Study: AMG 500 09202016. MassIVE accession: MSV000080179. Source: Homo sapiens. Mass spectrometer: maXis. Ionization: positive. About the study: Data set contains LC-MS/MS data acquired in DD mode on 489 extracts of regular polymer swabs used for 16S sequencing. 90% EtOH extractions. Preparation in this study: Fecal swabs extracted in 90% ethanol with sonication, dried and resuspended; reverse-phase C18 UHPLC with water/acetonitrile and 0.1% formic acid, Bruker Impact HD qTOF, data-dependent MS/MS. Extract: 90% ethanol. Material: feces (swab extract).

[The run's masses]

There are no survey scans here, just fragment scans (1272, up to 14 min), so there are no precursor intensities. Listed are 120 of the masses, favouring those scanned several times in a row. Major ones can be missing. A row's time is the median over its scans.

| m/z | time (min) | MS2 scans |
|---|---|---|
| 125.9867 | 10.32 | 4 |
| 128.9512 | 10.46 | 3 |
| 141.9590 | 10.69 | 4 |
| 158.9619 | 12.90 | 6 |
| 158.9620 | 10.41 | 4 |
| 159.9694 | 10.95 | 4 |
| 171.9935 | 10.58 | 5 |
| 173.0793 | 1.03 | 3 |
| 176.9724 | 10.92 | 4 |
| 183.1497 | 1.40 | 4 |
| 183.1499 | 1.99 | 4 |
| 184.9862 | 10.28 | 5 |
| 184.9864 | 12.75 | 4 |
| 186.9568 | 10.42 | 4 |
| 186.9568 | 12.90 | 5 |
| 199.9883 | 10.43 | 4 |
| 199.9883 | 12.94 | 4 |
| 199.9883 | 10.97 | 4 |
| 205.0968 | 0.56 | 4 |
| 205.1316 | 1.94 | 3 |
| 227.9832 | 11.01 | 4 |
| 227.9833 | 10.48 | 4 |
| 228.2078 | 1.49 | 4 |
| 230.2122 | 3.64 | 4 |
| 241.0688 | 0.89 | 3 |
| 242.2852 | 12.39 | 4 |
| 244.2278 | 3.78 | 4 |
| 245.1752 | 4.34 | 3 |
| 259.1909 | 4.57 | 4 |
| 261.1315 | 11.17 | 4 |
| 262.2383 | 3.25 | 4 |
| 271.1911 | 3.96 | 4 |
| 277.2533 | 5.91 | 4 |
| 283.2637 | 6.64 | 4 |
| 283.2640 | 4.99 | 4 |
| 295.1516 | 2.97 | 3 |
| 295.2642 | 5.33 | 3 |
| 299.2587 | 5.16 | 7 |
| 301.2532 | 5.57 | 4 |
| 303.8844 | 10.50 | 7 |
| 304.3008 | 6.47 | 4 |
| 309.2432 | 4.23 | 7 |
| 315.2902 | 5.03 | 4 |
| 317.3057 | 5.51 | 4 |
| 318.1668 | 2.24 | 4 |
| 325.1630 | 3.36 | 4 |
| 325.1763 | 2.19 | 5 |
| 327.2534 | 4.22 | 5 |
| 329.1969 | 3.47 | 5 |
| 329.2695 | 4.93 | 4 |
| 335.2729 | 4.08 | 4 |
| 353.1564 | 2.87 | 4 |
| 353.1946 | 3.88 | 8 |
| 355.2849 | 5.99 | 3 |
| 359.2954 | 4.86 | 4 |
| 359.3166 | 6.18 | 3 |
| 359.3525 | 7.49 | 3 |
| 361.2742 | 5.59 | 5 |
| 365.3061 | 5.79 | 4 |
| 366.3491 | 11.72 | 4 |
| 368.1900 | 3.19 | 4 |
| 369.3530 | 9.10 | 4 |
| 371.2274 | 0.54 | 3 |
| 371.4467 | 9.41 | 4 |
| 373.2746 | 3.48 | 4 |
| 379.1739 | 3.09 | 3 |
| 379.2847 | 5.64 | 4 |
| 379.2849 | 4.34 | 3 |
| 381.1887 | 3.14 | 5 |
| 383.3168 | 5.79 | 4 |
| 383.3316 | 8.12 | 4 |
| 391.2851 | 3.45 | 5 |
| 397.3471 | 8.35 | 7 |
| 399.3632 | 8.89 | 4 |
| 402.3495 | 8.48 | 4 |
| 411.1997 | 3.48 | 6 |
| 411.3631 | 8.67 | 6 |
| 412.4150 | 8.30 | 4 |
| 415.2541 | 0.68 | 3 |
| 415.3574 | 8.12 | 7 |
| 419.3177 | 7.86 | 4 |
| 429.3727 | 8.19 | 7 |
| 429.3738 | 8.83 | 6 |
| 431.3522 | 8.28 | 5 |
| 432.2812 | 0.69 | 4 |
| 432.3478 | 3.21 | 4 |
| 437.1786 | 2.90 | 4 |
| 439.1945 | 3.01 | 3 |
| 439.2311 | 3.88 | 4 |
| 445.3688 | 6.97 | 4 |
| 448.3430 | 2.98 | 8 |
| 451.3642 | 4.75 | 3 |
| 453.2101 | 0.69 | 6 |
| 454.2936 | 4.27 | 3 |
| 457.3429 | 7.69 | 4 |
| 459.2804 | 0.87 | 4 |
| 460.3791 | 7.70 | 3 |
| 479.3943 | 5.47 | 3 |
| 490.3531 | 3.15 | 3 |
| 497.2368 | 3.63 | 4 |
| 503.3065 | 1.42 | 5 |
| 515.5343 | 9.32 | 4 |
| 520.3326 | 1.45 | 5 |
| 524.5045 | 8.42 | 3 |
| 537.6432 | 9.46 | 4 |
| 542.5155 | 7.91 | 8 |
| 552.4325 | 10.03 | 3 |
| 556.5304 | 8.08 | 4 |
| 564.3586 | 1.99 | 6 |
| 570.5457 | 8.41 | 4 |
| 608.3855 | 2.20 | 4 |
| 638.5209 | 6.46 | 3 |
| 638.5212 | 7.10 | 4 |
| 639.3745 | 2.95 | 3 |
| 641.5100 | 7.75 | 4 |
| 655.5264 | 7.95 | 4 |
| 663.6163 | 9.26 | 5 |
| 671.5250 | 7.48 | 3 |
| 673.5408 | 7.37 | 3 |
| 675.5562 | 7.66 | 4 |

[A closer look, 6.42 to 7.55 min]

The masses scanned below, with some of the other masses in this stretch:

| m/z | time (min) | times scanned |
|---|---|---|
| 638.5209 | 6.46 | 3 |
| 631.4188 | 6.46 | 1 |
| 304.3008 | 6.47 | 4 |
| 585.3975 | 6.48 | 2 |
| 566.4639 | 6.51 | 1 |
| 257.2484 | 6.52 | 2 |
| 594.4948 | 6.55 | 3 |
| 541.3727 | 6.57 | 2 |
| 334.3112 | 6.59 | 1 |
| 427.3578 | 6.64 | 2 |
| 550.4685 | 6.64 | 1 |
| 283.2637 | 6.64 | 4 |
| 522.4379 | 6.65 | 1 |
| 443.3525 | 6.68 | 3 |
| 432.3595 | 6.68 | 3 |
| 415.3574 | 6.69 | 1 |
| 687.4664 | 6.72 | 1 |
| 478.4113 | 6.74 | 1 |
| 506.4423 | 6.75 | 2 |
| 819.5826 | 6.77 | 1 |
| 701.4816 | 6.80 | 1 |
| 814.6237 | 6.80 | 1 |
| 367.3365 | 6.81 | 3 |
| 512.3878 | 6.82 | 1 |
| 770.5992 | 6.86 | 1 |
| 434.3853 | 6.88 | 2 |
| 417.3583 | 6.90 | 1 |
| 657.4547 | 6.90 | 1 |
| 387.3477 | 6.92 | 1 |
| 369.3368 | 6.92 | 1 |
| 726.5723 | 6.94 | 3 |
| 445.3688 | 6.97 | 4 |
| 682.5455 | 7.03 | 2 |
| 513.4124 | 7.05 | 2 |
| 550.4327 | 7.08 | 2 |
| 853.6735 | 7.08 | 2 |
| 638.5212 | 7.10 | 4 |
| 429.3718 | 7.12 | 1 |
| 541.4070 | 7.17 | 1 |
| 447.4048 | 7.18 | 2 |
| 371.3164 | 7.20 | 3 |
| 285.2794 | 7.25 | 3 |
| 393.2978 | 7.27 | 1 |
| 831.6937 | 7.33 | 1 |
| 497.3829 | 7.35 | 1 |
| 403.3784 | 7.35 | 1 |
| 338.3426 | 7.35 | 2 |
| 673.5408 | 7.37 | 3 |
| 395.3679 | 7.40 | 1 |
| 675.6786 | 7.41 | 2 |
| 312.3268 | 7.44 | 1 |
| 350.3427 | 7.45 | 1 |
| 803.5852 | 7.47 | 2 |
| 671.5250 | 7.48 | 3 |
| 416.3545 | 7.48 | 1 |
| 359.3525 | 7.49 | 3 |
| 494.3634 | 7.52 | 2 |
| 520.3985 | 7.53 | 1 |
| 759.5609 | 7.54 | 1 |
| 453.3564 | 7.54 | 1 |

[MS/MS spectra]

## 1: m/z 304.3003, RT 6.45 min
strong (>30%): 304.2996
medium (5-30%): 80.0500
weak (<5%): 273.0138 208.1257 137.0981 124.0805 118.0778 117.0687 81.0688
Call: Ion formula C21H38N+; adduct and structure open.
Peak formulas, by exact mass:
- m/z 304.2996 precursor
- m/z 118.0778 C9H10+•
- m/z 80.0500 C5H6N+

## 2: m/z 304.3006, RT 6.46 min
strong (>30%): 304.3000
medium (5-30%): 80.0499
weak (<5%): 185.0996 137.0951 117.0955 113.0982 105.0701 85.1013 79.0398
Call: Ion formula C21H38N+; adduct and structure open. Likely class: Pyridines and derivatives.
Peak formulas, by exact mass:
- m/z 304.3000 precursor
- m/z 105.0701 C8H9+
- m/z 85.1013 C6H13+
- m/z 80.0499 C5H6N+

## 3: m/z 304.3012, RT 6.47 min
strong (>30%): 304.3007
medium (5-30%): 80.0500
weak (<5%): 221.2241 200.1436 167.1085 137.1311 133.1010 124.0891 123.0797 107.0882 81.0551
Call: Ion formula C21H38N+; adduct and structure open. Likely class: Pyridines and derivatives.
Peak formulas, by exact mass:
- m/z 304.3007 precursor
- m/z 133.1010 C10H13+
- m/z 80.0500 C5H6N+

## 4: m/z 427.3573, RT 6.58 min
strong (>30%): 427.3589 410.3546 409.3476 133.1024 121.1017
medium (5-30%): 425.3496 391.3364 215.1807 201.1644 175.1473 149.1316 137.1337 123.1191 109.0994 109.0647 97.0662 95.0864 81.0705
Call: Ion formula C29H47O2+; adduct and structure open.
Peak formulas, by exact mass:
- m/z 427.3589 precursor
- m/z 410.3546 C29H46O+•
- m/z 409.3476 C29H45O+
- m/z 391.3364 C29H43+
- m/z 215.1807 C16H23+
- m/z 201.1644 C15H21+
- m/z 137.1337 C10H17+
- m/z 133.1024 C10H13+
- m/z 121.1017 C9H13+
- m/z 109.0647 C7H9O+
- m/z 95.0864 C7H11+
- m/z 81.0705 C6H9+

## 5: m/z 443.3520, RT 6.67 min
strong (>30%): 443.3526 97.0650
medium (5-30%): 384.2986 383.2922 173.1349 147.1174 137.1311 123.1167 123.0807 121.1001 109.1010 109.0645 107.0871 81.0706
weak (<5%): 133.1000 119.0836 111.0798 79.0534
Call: Ion formula C29H47O3+; adduct and structure open. This scan alone may not settle the call.

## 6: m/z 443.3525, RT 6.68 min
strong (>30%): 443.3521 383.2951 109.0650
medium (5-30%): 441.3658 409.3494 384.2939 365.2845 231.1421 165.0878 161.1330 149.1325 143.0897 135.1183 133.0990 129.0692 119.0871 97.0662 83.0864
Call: Ion formula C29H47O3+; adduct and structure open. Likely class: Steroids and steroid derivatives.
Peak formulas, by exact mass:
- m/z 443.3521 precursor
- m/z 383.2951 C26H39O2+
- m/z 365.2845 C26H37O+
- m/z 161.1330 C12H17+
- m/z 149.1325 C11H17+
- m/z 109.0650 C7H9O+
- m/z 83.0864 C6H11+

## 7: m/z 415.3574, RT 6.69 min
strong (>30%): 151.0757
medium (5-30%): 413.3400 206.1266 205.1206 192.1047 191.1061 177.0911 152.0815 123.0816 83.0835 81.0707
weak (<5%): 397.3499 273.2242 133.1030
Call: Tentative composition C28H47O2+. This scan alone may not settle the call.
Peak formulas, by exact mass:
- m/z 397.3499 C28H45O+
- m/z 191.1061 C12H15O2+
- m/z 177.0911 C11H13O2+
- m/z 151.0757 C9H11O2+
- m/z 123.0816 C8H11O+
- m/z 81.0707 C6H9+
Candidates for C28H46O2 [M+H]+, with the chance of each:
- 11% dehydro-gamma-tocopherol, Cc1c(O)cc2c(c1C)OC(C)(CCCC(C)CCCC(C)CCCC(C)C)C=C2
- 7% CC(C)=CCCC(C)CCCC(C)CCCC1(C)CCc2cc(O)c(C)c(C)c2O1
- 6% CC(=CCCC(C)CCCC1(C)CCc2cc(O)c(C)c(C)c2O1)CCCC(C)C
- 6% Cc1cc(O)c(C)c2c1OC(C)(CCCC(C)CCCC(C)CCCC(C)C)C=C2
- 5% CC(=CCCC(C)CCCC1(C)CCc2c(C)c(O)cc(C)c2O1)CCCC(C)C
- 65% something else

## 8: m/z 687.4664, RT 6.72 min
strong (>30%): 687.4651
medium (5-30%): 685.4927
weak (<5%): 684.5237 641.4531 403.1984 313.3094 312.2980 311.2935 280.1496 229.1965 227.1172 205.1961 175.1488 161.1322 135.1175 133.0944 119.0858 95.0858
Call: Small ions: 161.1322 C12H17+, 135.1175 C10H15+, 119.0858 C9H11+, 95.0858 C7H11+. No formula scored well. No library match.

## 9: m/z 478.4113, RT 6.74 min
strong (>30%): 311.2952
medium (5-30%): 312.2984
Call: Ion formula C26H56NO6+; adduct and structure open. Some main peaks are unassigned, so the spectrum may be mixed.

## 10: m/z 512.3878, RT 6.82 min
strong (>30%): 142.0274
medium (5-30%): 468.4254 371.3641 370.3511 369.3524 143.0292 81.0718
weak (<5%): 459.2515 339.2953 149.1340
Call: Ion C29H55NO4P+, likely [M+H]+ of C29H54NO4P; structure open. Likely class: Steroids and steroid derivatives. This scan alone may not settle the call.
Peak formulas, by exact mass:
- m/z 369.3524 C27H45+
- m/z 149.1340 C11H17+
- m/z 142.0274 C2H9NO4P+
Candidates for C29H54NO4P [M+H]+, with the chance of each:
- 12% CC(C)CCCC(C)C1CCC2C3CCC4CC(OP(=O)(O)OCCN)CCC4(C)C3CCC12C (in silico)
- 88% something else

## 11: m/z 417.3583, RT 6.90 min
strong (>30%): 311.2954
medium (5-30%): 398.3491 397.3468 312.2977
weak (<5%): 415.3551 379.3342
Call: Ion C24H49O5+, likely [M+H]+ of C24H48O5; structure open. Likely class: Fatty Acyls.
Peak formulas, by exact mass:
- m/z 311.2954 C20H39O2+
Candidates for C24H48O5 [M+H]+, with the chance of each:
- 48% 2-[2-(2-hydroxyethoxy)ethoxy]ethyl octadecanoate, CCCCCCCCCCCCCCCCCC(=O)OCCOCCOCCO
- 25% 2-[2-(2-hydroxyethoxy)ethoxy]ethyl 16-methylheptadecanoate, CC(C)CCCCCCCCCCCCCCC(=O)OCCOCCOCCO
- 27% something else

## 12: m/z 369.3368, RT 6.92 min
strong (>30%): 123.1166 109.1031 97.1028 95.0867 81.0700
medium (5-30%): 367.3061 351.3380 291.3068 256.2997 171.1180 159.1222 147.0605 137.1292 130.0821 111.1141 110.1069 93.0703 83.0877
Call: Ion formula C23H45O3+; adduct and structure open.

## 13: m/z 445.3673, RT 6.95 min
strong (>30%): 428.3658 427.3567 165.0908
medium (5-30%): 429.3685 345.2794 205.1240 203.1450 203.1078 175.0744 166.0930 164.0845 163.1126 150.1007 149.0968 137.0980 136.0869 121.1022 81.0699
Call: Ion formula C29H49O3+; adduct and structure open.
Peak formulas, by exact mass:
- m/z 428.3658 C29H48O2+•
- m/z 427.3567 C29H47O2+
- m/z 345.2794 C23H37O2+
- m/z 205.1240 C13H17O2+
- m/z 203.1450 C14H19O+
- m/z 203.1078 C13H15O2+
- m/z 165.0908 C10H13O2+
- m/z 163.1126 C11H15O+
- m/z 149.0968 C10H13O+
- m/z 121.1022 C9H13+
- m/z 81.0699 C6H9+

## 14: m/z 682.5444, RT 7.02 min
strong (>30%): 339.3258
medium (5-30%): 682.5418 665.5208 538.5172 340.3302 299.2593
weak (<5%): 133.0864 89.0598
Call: Ion C36H76NO10+, likely [M+NH4]+ of C36H72O10; structure open.
Peak formulas, by exact mass:
- m/z 682.5418 precursor
- m/z 665.5208 C36H73O10+
- m/z 339.3258 C22H43O2+
- m/z 299.2593 C18H35O3+
Candidates for C36H72O10 [M+NH4]+, with the chance of each:
- 18% CCCCCCCCCCCCCCCCCCCC(=O)OCCOCCOCCOCCOCCOCCOCCOCCO (in silico)
- 5% CCCCCCCCC=CCCCCCCCCOCCOCCOCCOCCOCCOCCOCCOCCOCCO
- 77% something else

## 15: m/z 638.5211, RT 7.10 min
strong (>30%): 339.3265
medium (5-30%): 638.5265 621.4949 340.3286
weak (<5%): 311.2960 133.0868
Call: Ion C34H72NO9+, likely [M+NH4]+ of C34H68O9; structure open.
Peak formulas, by exact mass:
- m/z 638.5265 precursor
- m/z 621.4949 C34H69O9+
- m/z 339.3265 C22H43O2+
- m/z 311.2960 C20H39O2+
Candidates for C34H68O9 [M+NH4]+, with the chance of each:
- 18% CCCCCCCCCCCCCCCCCCCC(=O)OCCOCCOCCOCCOCCOCCOCCO (in silico)
- 7% CCCCCCCCC=CCCCCCCCCOCCOCCOCCOCCOCCOCCOCCOCCO
- 75% something else

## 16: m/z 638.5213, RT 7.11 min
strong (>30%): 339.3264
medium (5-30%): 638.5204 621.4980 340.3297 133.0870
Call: Ion C34H72NO9+, likely [M+NH4]+ of C34H68O9; structure open.
Peak formulas, by exact mass:
- m/z 638.5204 precursor
- m/z 621.4980 C34H69O9+
- m/z 339.3264 C22H43O2+
Candidates for C34H68O9 [M+NH4]+, with the chance of each:
- 18% CCCCCCCCCCCCCCCCCCCC(=O)OCCOCCOCCOCCOCCOCCOCCO (in silico)
- 7% CCCCCCCCC=CCCCCCCCCOCCOCCOCCOCCOCCOCCOCCOCCO
- 75% something else

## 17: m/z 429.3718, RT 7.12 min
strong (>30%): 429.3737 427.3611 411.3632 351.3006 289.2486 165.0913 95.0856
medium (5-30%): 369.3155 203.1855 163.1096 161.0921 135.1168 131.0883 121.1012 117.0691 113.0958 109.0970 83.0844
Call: Tentative composition C29H49O2+.

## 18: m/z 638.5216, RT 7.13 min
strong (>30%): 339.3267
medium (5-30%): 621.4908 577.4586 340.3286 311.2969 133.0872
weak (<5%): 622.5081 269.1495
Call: Ion C34H72NO9+, likely [M+NH4]+ of C34H68O9; structure open.
Peak formulas, by exact mass:
- m/z 339.3267 C22H43O2+
- m/z 311.2969 C20H39O2+
Candidates for C34H68O9 [M+NH4]+, with the chance of each:
- 18% CCCCCCCCCCCCCCCCCCCC(=O)OCCOCCOCCOCCOCCOCCOCCO (in silico)
- 7% CCCCCCCCC=CCCCCCCCCOCCOCCOCCOCCOCCOCCOCCOCCO
- 75% something else

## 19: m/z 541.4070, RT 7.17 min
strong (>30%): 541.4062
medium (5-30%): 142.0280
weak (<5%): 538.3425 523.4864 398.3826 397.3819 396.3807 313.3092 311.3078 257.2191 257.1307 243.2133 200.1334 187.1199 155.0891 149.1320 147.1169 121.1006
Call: Small ions: 147.1169 C11H15+. No formula scored well. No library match.

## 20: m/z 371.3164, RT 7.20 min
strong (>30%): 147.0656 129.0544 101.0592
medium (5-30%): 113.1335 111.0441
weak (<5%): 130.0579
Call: [M+H]+ of C22H42O4. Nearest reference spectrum Di(2-ethylhexyl) adipate, CCCCC(CC)COC(=O)CCCCC(=O)OCC(CC)CCCC; the fit is partial, so an isomer is as likely. Compound class: Lipids and lipid-like molecules > Fatty Acyls.
Peak formulas, by exact mass:
- m/z 147.0656 C6H11O4+
- m/z 129.0544 C6H9O3+
- m/z 111.0441 C6H7O2+
- m/z 101.0592 C5H9O2+

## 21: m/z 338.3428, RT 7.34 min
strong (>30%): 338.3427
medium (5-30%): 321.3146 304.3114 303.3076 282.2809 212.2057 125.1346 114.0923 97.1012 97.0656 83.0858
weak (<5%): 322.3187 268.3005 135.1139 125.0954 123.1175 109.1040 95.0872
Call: Tentatively the lipid FA 22:1 amide (C22H43NO, [M+H]+).
Peak formulas, by exact mass:
- m/z 338.3427 precursor
- m/z 321.3146 C22H41O+
- m/z 282.2809 C18H36NO+
- m/z 268.3005 C18H38N+
- m/z 123.1175 C9H15+
- m/z 114.0923 C6H12NO+
- m/z 97.1012 C7H13+
- m/z 97.0656 C6H9O+
- m/z 83.0858 C6H11+

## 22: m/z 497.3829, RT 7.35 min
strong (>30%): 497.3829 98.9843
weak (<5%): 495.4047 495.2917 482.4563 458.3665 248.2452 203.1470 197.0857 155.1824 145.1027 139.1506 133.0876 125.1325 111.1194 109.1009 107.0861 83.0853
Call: Small ions: 125.1325 C9H17+, 109.1009 C8H13+, 107.0861 C8H11+, 83.0853 C6H11+. No formula scored well. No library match.

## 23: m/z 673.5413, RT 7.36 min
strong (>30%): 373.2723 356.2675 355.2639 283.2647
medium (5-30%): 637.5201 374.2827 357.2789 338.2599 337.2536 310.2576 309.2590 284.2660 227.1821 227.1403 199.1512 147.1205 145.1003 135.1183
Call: Ion C42H73O6+, likely [M+H]+ of C42H72O6; structure open. Likely class: Steroids and steroid derivatives.
Peak formulas, by exact mass:
- m/z 637.5201 C42H69O4+
- m/z 357.2789 C24H37O2+
- m/z 355.2639 C24H35O2+
- m/z 337.2536 C24H33O+
- m/z 309.2590 C23H33+
- m/z 283.2647 C18H35O2+
Candidates for C42H72O6 [M+H]+, with the chance of each:
- 9% CCCCCCC(O)CCCCCCCCCCC(=O)OC1CCC2(C)C(CCC3C2CC(=O)C2(C)C(C(C)CCC(=O)O)CCC32)C1 (in silico)
- 7% CCCCCCCCC=CCCCCCCCC(=O)OC1CCC2(C)C(C1)CC(O)C1C2CC(O)C2(C)C(C(C)CCC(=O)O)CCC12
- 84% something else

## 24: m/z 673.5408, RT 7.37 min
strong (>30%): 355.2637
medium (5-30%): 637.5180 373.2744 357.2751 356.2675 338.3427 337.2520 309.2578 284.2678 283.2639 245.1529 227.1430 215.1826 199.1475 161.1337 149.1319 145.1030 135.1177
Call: Ion C42H73O6+, likely [M+H]+ of C42H72O6; structure open. Likely class: Steroids and steroid derivatives.
Peak formulas, by exact mass:
- m/z 637.5180 C42H69O4+
- m/z 373.2744 C24H37O3+
- m/z 355.2637 C24H35O2+
- m/z 337.2520 C24H33O+
- m/z 309.2578 C23H33+
- m/z 283.2639 C18H35O2+
- m/z 227.1430 C16H19O+
- m/z 161.1337 C12H17+
- m/z 135.1177 C10H15+
Candidates for C42H72O6 [M+H]+, with the chance of each:
- 9% CCCCCCC(O)CCCCCCCCCCC(=O)OC1CCC2(C)C(CCC3C2CC(=O)C2(C)C(C(C)CCC(=O)O)CCC32)C1 (in silico)
- 7% CCCCCCCCC=CCCCCCCCC(=O)OC1CCC2(C)C(C1)CC(O)C1C2CC(O)C2(C)C(C(C)CCC(=O)O)CCC12
- 84% something else

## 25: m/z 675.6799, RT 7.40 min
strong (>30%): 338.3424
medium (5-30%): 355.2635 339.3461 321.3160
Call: Appears at about the same time as scan 21, and together they fit one molecule, C22H43NO, as [M+H]+ there and [2M+H]+ here. The ion is then C44H87N2O2+.
Peak formulas, by exact mass:
- m/z 338.3424 C22H44NO+
- m/z 321.3160 C22H41O+

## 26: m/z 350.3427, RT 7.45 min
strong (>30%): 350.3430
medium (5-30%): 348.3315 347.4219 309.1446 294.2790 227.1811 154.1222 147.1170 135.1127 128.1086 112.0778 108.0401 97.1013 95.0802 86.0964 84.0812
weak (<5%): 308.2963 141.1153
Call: Tentative composition C23H44NO+. This scan alone may not settle the call.

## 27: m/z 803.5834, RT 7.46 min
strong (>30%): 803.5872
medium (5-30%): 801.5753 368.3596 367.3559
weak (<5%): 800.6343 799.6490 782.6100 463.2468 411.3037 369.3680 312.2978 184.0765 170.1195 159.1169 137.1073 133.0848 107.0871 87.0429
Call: Small ions: 159.1169 C12H15+, 137.1073 C8H13N2+. No formula scored well. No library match.

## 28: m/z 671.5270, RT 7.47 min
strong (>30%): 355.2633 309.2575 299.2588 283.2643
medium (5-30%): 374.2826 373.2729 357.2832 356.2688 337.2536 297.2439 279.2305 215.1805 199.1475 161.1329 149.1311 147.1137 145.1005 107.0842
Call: Ion C42H71O6+, likely [M+H]+ of C42H70O6; structure open. Likely class: Steroids and steroid derivatives.
Peak formulas, by exact mass:
- m/z 374.2826 C24H38O3+•
- m/z 373.2729 C24H37O3+
- m/z 355.2633 C24H35O2+
- m/z 337.2536 C24H33O+
- m/z 309.2575 C23H33+
- m/z 299.2588 C18H35O3+
- m/z 297.2439 C18H33O3+
- m/z 283.2643 C18H35O2+
- m/z 215.1805 C16H23+
- m/z 161.1329 C12H17+

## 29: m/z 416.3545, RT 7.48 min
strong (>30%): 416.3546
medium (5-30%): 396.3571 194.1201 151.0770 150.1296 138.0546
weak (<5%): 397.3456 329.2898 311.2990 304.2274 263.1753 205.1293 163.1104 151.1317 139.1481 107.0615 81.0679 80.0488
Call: Small ions: 139.1481 C10H19+. No formula scored well. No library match.

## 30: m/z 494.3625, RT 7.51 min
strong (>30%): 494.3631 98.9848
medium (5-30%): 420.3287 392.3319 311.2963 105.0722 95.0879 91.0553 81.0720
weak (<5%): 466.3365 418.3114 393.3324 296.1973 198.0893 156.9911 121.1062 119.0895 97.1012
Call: Tentative composition C25H53NO6P+.
Peak formulas, by exact mass:
- m/z 494.3631 precursor
- m/z 418.3114 C22H45NO4P+
- m/z 392.3319 C21H47NO3P+
- m/z 311.2963 C20H39O2+
- m/z 198.0893 C6H17NO4P+
- m/z 156.9911 C2H6O6P+
- m/z 98.9848 H4O4P+
- m/z 97.1012 C7H13+
- m/z 91.0553 C7H7+
Candidates for C25H49O6P [M+NH4]+, with the chance of each:
- 15% [(E)-1-dimethoxyphosphorylhenicos-2-enyl] methyl carbonate, CCCCCCCCCCCCCCCCCCC=CC(OC(=O)OC)P(=O)(OC)OC
- 85% something else

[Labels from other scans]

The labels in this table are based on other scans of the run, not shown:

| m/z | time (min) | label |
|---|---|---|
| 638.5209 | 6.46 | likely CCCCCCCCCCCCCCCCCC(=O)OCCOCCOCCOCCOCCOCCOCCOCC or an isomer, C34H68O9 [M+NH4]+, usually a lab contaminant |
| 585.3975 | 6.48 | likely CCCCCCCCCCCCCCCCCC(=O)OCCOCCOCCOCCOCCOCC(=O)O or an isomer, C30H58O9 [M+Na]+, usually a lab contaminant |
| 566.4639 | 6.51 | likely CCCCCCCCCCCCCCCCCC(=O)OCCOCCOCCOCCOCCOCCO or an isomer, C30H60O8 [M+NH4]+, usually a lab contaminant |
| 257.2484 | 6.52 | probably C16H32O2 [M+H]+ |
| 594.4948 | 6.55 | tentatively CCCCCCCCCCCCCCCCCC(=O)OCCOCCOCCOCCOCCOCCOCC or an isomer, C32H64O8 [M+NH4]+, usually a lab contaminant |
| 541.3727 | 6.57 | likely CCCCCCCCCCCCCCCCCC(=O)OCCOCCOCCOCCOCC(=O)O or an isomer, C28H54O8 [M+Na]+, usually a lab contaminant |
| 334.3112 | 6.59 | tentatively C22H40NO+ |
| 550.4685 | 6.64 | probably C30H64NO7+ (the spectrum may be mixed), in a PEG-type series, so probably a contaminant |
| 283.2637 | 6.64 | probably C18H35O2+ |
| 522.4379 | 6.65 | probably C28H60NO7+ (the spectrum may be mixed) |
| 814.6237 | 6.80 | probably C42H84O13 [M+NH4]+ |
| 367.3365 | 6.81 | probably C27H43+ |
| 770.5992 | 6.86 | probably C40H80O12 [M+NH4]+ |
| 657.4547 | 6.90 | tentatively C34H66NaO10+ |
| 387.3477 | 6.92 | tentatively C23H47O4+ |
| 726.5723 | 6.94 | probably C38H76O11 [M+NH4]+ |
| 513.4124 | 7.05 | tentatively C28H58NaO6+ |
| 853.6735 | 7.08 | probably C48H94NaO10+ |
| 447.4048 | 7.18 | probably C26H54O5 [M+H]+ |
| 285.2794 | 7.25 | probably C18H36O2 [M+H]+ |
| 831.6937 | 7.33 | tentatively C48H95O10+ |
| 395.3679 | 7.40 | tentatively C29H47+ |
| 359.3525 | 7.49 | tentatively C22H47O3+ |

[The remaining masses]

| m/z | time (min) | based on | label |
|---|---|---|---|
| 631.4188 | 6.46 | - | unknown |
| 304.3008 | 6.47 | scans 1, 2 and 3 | C21H38N+ |
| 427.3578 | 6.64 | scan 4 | C29H47O2+ |
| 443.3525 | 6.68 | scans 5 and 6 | probably C29H47O3+ |
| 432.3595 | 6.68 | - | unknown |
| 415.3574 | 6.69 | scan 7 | tentatively C28H47O2+ |
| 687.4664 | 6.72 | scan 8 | unknown |
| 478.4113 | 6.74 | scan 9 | probably C26H56NO6+ (the spectrum may be mixed) |
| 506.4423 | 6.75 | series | likely a PEG-type polymer or detergent, one of a series 44.026 Da apart in neutral mass |
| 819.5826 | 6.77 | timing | probably [M+Na]+ of the molecule that gives 814.6237 (C42H84O13) |
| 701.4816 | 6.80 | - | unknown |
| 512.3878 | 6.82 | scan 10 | probably C29H54NO4P [M+H]+ |
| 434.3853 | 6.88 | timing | probably [M+NH4]+ of the molecule that gives 417.3583 (C24H48O5) |
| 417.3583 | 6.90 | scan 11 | probably C24H48O5 [M+H]+ |
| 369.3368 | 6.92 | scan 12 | probably C23H45O3+ |
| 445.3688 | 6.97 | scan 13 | C29H49O3+ |
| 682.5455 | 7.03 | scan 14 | probably C36H72O10 [M+NH4]+ |
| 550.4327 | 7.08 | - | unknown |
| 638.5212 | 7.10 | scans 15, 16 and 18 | probably C34H68O9 [M+NH4]+ |
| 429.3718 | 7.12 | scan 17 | tentatively C29H49O2+ |
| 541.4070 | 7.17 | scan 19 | unknown |
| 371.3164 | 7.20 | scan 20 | tentatively Di(2-ethylhexyl) adipate or an isomer, C22H42O4 [M+H]+, usually a lab contaminant |
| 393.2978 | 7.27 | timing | probably [M+Na]+ of the molecule that gives 371.3164 (tentatively Di(2-ethylhexyl) adipate or an isomer), usually a lab contaminant |
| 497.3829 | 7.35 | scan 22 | unknown |
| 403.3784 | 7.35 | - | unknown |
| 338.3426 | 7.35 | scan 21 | tentatively FA 22:1 amide, C22H43NO [M+H]+, usually a lab contaminant |
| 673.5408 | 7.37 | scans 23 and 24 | probably C42H72O6 [M+H]+ |
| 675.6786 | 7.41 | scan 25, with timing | probably [2M+H]+ of the molecule that gives 338.3426 (tentatively FA 22:1 amide), usually a lab contaminant |
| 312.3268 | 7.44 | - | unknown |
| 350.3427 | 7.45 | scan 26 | tentatively C23H44NO+ |
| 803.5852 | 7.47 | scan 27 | unknown |
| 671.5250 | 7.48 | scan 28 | probably C42H70O6 [M+H]+ |
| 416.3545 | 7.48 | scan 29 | unknown |
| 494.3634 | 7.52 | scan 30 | tentatively C25H53NO6P+ |
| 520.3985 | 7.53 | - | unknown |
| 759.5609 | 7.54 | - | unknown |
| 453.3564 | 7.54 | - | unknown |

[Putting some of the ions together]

- At 6.80 min, 2 masses probably come from one molecule, C42H84O13: 814.6237 [M+NH4]+ and 819.5826 [M+Na]+.
- At 6.90 min, 2 masses probably come from one molecule, C24H48O5: 417.3583 [M+H]+ and 434.3853 [M+NH4]+.
- At 7.20 min, 2 masses probably come from one molecule, tentatively Di(2-ethylhexyl) adipate or an isomer (C22H42O4), usually a lab contaminant: 371.3164 [M+H]+ and 393.2978 [M+Na]+.
- At 7.35 min, 2 masses probably come from one molecule, tentatively FA 22:1 amide (C22H43NO), usually a lab contaminant: 338.3426 [M+H]+ and 675.6786 [2M+H]+.